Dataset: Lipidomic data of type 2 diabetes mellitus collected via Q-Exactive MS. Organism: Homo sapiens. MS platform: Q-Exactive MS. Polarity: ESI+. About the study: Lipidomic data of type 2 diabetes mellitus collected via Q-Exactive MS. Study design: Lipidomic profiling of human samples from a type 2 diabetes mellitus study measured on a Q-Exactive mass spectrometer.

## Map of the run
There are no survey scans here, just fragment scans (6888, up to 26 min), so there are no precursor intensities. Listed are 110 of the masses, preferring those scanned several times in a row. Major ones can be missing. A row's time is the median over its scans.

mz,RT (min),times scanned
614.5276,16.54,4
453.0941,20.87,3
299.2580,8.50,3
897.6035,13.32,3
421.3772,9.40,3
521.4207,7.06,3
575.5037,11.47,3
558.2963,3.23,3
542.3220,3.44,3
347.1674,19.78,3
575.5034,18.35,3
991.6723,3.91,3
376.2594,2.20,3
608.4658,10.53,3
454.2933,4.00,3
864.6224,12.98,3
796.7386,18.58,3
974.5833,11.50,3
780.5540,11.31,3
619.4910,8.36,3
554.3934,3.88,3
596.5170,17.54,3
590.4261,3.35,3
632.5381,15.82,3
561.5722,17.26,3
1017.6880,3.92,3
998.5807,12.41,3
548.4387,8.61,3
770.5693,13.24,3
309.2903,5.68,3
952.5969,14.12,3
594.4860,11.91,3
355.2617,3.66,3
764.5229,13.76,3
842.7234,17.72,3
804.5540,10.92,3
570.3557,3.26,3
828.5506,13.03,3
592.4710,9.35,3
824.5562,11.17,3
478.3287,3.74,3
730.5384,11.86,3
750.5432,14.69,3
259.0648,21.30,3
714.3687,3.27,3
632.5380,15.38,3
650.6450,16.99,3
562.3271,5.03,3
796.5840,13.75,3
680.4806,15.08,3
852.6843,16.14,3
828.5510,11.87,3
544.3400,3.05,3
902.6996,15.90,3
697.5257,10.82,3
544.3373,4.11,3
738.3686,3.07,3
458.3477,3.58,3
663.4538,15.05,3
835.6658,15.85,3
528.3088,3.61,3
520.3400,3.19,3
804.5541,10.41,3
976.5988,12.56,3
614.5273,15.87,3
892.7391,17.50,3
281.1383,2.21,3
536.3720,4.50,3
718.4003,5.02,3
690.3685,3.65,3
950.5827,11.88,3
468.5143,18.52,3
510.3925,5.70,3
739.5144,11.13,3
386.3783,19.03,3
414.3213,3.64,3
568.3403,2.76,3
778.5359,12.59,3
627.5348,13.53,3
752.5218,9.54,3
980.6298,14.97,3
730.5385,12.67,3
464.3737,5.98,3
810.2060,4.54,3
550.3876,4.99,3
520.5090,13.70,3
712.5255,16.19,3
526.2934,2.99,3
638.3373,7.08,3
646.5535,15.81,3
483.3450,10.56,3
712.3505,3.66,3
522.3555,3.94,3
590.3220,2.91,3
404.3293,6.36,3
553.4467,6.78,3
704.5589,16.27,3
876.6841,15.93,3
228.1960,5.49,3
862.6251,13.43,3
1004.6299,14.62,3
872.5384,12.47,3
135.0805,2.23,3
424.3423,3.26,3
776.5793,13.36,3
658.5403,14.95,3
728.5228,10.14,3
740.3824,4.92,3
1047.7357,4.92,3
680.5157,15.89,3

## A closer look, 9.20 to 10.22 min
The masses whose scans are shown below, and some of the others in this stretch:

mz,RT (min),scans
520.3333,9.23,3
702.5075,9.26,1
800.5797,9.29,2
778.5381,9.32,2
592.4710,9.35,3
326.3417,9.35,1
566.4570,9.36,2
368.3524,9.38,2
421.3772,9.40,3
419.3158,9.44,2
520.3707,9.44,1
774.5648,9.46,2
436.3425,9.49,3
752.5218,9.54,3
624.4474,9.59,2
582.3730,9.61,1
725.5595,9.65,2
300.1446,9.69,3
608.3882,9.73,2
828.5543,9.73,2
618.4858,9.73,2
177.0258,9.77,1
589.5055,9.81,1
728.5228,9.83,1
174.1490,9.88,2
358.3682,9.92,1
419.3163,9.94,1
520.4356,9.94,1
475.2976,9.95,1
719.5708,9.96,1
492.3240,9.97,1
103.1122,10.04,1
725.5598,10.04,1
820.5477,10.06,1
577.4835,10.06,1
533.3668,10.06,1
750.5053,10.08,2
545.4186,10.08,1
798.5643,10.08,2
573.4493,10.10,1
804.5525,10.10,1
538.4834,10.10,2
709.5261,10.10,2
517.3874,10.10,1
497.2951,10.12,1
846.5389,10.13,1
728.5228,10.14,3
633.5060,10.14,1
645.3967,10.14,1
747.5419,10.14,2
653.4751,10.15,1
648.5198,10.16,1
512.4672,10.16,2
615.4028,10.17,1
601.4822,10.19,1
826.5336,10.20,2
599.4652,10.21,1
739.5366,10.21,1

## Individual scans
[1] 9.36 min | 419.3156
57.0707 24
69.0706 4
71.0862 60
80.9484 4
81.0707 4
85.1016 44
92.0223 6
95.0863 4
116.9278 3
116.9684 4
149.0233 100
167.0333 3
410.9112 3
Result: Assigned product ions: 149.0233 C8H5O3+, 95.0863 C7H11+, 85.1016 C6H13+, 71.0862 C5H11+, 57.0707 C4H9+. Ion C26H43O4+, likely [M+H]+ of C26H42O4; structure open. Likely class: Benzene and substituted derivatives.

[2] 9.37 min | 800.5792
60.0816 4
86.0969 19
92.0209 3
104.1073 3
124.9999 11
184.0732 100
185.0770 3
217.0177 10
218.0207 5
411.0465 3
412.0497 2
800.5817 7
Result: Assigned ions: 184.0732 C5H15NO4P+, 124.9999 C2H6O4P+, 86.0969 C5H12N+, 60.0816 C3H10N+. Ion formula probably C44H83NO9P+. Likely class: Glycerophospholipids.

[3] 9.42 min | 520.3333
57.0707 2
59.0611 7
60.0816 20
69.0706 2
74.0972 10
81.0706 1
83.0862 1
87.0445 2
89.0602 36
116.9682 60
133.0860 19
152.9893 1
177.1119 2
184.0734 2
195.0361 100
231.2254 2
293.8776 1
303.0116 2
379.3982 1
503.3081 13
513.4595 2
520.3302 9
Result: Fragments: 503.3081 C22H47O12+, 133.0860 C6H13O3+, 89.0602 C4H9O2+. Composition C22H50NO12+; not identified further.

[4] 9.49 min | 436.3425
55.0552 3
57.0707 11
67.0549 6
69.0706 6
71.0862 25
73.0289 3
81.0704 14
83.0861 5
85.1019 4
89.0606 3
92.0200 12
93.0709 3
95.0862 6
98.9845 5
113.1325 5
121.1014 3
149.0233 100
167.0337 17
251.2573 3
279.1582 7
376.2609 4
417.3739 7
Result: Fragment formulas: 167.0337 C8H7O4+, 149.0233 C8H5O3+, 81.0704 C6H9+, 71.0862 C5H11+. Ion C26H46NO4+, likely [M+NH4]+ of C26H42O4; structure open. Likely class: Benzene and substituted derivatives.
Possible structures for C26H42O4 [M+NH4]+ (probability):
  0.11 Dinonyl phthalate, CCCCCCCCCOC(=O)c1ccccc1C(=O)OCCCCCCCCC
  0.05 Octyl decyl phthalate, CCCCCCCCCCOC(=O)c1ccccc1C(=O)OCCCCCCCC
  0.04 1-O-heptyl 2-O-undecyl benzene-1,2-dicarboxylate, CCCCCCCCCCCOC(=O)c1ccccc1C(=O)OCCCCCCC
  0.03 bis(2-ethylheptyl) benzene-1,2-dicarboxylate, CCCCCC(CC)COC(=O)c1ccccc1C(=O)OCC(CC)CCCCC
  0.77 something else

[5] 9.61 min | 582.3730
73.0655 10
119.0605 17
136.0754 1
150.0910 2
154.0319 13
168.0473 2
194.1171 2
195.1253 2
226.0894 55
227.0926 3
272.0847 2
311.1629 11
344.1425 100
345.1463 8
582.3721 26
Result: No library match. No confident formula. Small ions: 119.0605 C7H7N2+, 73.0655 C4H9O+.

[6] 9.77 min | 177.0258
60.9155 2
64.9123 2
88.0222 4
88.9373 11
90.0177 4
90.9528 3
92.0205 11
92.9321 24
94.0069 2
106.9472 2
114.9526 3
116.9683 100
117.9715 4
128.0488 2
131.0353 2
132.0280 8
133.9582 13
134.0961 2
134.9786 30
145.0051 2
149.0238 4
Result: Reads as inorganic or metal-containing ion.

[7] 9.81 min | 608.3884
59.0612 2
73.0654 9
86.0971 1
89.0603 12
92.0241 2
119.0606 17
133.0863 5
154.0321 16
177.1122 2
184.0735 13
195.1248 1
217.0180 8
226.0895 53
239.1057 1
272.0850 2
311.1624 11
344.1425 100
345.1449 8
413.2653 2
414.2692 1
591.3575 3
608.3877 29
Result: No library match. No confident formula. Small ions: 133.0863 C6H13O3+, 119.0606 C7H7N2+, 89.0603 C4H9O2+, 73.0654 C4H9O+.

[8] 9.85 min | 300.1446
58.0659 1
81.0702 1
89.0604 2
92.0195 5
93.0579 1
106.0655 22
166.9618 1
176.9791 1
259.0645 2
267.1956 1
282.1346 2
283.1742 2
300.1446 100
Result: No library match. Candidate ion formulas, none certain: C14H22NO6+, score 0.87. Top candidate: [M+H]+ of C14H21NO6. Assuming C14H22NO6+: assigned ions: 282.1346 C14H20NO5+, 106.0655 C7H8N+, 89.0604 C4H9O2+, 81.0702 C6H9+, 58.0659 C3H8N+. Precursor loses H2O to 282.1346.

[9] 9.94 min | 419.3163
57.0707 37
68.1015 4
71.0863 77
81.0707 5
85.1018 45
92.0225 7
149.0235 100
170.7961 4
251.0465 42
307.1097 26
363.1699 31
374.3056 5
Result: Fragments: 149.0235 C8H5O3+, 85.1018 C6H13+, 71.0863 C5H11+, 57.0707 C4H9+. Ion C26H43O4+, likely [M+H]+ of C26H42O4; structure open. Likely class: Benzene and substituted derivatives.

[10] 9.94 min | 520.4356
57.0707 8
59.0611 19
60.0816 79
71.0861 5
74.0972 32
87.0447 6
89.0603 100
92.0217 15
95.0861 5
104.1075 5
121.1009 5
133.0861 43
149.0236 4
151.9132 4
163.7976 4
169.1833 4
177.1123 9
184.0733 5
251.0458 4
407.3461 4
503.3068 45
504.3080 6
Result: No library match. No confident formula. Small ions: 133.0861 C6H13O3+, 89.0603 C4H9O2+, 87.0447 C4H7O2+, 74.0972 C4H12N+, 59.0611 C2H7N2+. Possible markers: 133.0861 (polyethylene glycol unit), 89.0603 (polyethylene glycol unit).

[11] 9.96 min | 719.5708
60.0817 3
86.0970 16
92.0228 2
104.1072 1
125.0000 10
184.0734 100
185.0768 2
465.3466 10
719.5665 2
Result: Fragments: 184.0734 C5H15NO4P+, 86.0970 C5H12N+. Ion C39H80N2O7P+, likely [M+H]+ of C39H79N2O7P; structure open.

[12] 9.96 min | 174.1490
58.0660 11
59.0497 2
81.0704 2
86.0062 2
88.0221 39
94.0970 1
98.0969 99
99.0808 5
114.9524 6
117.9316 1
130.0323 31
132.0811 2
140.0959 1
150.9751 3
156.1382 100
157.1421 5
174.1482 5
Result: Fragments: 156.1382 C9H18NO+, 98.0969 C6H12N+, 58.0660 C3H8N+. Composition C9H20NO2+; not identified further.

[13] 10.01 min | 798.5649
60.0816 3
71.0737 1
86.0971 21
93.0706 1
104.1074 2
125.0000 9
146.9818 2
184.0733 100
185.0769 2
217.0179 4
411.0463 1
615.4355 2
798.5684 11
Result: Fragment formulas: 184.0733 C5H15NO4P+, 125.0000 C2H6O4P+, 86.0971 C5H12N+. [M+H]+ of PC 36:4;O, C44H80NO9P.

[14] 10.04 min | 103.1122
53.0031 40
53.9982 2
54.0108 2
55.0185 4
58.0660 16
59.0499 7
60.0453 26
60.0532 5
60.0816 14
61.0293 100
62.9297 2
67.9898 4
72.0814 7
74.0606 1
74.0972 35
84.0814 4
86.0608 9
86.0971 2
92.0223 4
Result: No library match. No confident formula. Small ions: 74.0972 C4H12N+, 72.0814 C4H10N+.

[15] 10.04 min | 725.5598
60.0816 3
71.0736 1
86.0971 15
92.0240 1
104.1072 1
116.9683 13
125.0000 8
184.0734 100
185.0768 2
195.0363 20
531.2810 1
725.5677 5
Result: Assigned ions: 184.0734 C5H15NO4P+, 125.0000 C2H6O4P+, 86.0971 C5H12N+. Likely the lipid SM 36:4;O2 (C41H77N2O6P, [M+H]+).

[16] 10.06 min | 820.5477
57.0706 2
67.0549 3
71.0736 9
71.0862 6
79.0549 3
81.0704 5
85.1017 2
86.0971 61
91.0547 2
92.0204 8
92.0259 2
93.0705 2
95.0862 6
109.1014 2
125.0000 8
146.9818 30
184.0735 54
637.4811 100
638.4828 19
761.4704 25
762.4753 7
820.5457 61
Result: Elutes with scan 13, and the two masses fit one molecule, C44H80NO9P, as [M+H]+ there and [M+Na]+ here. The ion is then C44H80NNaO9P+.

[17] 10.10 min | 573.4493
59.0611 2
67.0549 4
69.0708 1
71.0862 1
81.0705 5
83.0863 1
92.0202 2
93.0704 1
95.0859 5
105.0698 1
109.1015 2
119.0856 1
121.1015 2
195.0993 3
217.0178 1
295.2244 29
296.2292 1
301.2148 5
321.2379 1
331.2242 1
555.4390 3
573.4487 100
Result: Ion formula probably C34H62NaO5+.

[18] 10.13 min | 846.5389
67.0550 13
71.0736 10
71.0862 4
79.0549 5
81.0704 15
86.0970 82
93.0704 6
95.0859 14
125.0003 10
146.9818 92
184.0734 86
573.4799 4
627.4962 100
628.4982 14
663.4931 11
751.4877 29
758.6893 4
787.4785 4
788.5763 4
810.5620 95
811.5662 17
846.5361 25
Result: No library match. No confident formula. Small ions: 95.0859 C7H11+, 93.0704 C7H9+, 86.0970 C5H12N+, 81.0704 C6H9+, 67.0550 C5H7+.

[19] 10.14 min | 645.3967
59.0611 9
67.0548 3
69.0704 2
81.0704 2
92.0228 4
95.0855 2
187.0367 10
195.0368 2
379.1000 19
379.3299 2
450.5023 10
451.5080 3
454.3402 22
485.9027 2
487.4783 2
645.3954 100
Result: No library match. No confident formula. Small ions: 95.0855 C7H11+, 81.0704 C6H9+, 69.0704 C5H9+, 67.0548 C5H7+, 59.0611 C2H7N2+.

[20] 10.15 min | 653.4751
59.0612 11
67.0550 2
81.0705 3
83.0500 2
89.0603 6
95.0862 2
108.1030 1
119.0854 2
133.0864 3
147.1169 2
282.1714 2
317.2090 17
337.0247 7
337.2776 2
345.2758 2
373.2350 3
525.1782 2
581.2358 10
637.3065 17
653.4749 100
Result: Composition C39H66NaO6+; not identified further. This ion alone may not settle the call.

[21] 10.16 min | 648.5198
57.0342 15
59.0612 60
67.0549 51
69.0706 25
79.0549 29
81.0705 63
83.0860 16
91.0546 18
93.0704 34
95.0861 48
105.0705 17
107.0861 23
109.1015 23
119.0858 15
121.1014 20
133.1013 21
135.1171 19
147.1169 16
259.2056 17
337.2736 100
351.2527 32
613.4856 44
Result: Fragments: 613.4856 C39H65O5+, 95.0861 C7H11+, 81.0705 C6H9+, 67.0549 C5H7+. Composition C39H70NO6+; not identified further.

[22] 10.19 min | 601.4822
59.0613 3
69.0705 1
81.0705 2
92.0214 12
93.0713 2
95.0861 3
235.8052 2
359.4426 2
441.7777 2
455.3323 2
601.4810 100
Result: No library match. No confident formula. Small ions: 95.0861 C7H11+, 81.0705 C6H9+, 69.0705 C5H9+.

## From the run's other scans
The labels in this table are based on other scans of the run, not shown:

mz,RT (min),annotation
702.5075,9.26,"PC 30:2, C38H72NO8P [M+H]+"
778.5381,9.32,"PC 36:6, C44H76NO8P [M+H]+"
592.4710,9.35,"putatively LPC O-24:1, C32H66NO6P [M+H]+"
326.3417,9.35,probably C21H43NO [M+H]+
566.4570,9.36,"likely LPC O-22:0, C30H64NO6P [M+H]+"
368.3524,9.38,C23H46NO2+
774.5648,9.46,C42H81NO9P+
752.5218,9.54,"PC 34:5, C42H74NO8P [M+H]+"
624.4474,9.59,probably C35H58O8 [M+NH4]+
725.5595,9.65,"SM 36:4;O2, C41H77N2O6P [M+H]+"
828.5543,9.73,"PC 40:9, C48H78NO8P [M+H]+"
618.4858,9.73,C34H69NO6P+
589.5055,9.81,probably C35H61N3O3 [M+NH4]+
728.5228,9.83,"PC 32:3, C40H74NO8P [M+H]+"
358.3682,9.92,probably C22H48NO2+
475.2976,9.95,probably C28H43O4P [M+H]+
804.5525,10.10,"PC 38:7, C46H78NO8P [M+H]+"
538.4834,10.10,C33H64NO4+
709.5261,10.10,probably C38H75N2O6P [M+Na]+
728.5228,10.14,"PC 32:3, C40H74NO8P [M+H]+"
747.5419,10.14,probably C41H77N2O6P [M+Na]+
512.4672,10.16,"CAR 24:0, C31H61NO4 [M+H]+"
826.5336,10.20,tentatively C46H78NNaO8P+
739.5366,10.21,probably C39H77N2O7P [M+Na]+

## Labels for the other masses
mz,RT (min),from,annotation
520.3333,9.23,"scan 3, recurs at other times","probably C22H50NO12+ (perhaps background, or a peak's tail)"
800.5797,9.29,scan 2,tentatively C44H83NO9P+
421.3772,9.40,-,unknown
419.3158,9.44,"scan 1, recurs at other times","probably C26H42O4 [M+H]+ (perhaps background, or a peak's tail)"
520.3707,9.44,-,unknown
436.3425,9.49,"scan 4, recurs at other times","probably C26H42O4 [M+NH4]+ (perhaps background, or a peak's tail)"
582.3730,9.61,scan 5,unknown
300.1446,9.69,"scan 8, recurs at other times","unknown (perhaps background, or a peak's tail)"
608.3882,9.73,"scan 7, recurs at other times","unknown (perhaps background, or a peak's tail)"
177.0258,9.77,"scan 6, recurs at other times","probably an inorganic or metal-containing ion (perhaps background, or a peak's tail)"
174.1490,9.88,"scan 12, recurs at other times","C9H20NO2+ (perhaps background, or a peak's tail)"
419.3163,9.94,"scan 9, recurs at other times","probably C26H42O4 [M+H]+ (perhaps background, or a peak's tail)"
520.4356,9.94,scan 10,unknown
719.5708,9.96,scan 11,probably C39H79N2O7P [M+H]+
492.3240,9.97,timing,probably [M+NH4]+ of the molecule that gives 475.2976 (C28H43O4P)
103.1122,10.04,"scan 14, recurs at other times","unknown (perhaps background, or a peak's tail)"
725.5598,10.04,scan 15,"likely SM 36:4;O2, C41H77N2O6P [M+H]+"
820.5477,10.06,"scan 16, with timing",probably [M+Na]+ of the molecule that gives 798.5643 (PC 36:4;O)
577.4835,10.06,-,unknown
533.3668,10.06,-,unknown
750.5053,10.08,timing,probably [M+Na]+ of the molecule that gives 728.5228 (PC 32:3)
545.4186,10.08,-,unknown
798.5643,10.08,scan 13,"PC 36:4;O, C44H80NO9P [M+H]+"
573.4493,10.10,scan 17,tentatively C34H62NaO5+
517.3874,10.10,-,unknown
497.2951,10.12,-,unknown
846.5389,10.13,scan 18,unknown
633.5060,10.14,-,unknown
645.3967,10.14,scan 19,unknown
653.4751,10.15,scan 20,probably C39H66NaO6+
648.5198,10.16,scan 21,C39H70NO6+
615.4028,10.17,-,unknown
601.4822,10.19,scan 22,unknown
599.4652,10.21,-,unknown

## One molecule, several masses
- At 9.95 min, 2 masses probably come from one molecule, C28H43O4P: 475.2976 [M+H]+ and 492.3240 [M+NH4]+.
- At 10.08 min, 2 masses probably come from one molecule, PC 36:4;O (C44H80NO9P): 798.5643 [M+H]+ and 820.5477 [M+Na]+.
- At 10.14 min, 2 masses probably come from one molecule, PC 32:3 (C40H74NO8P): 728.5228 [M+H]+ and 750.5053 [M+Na]+.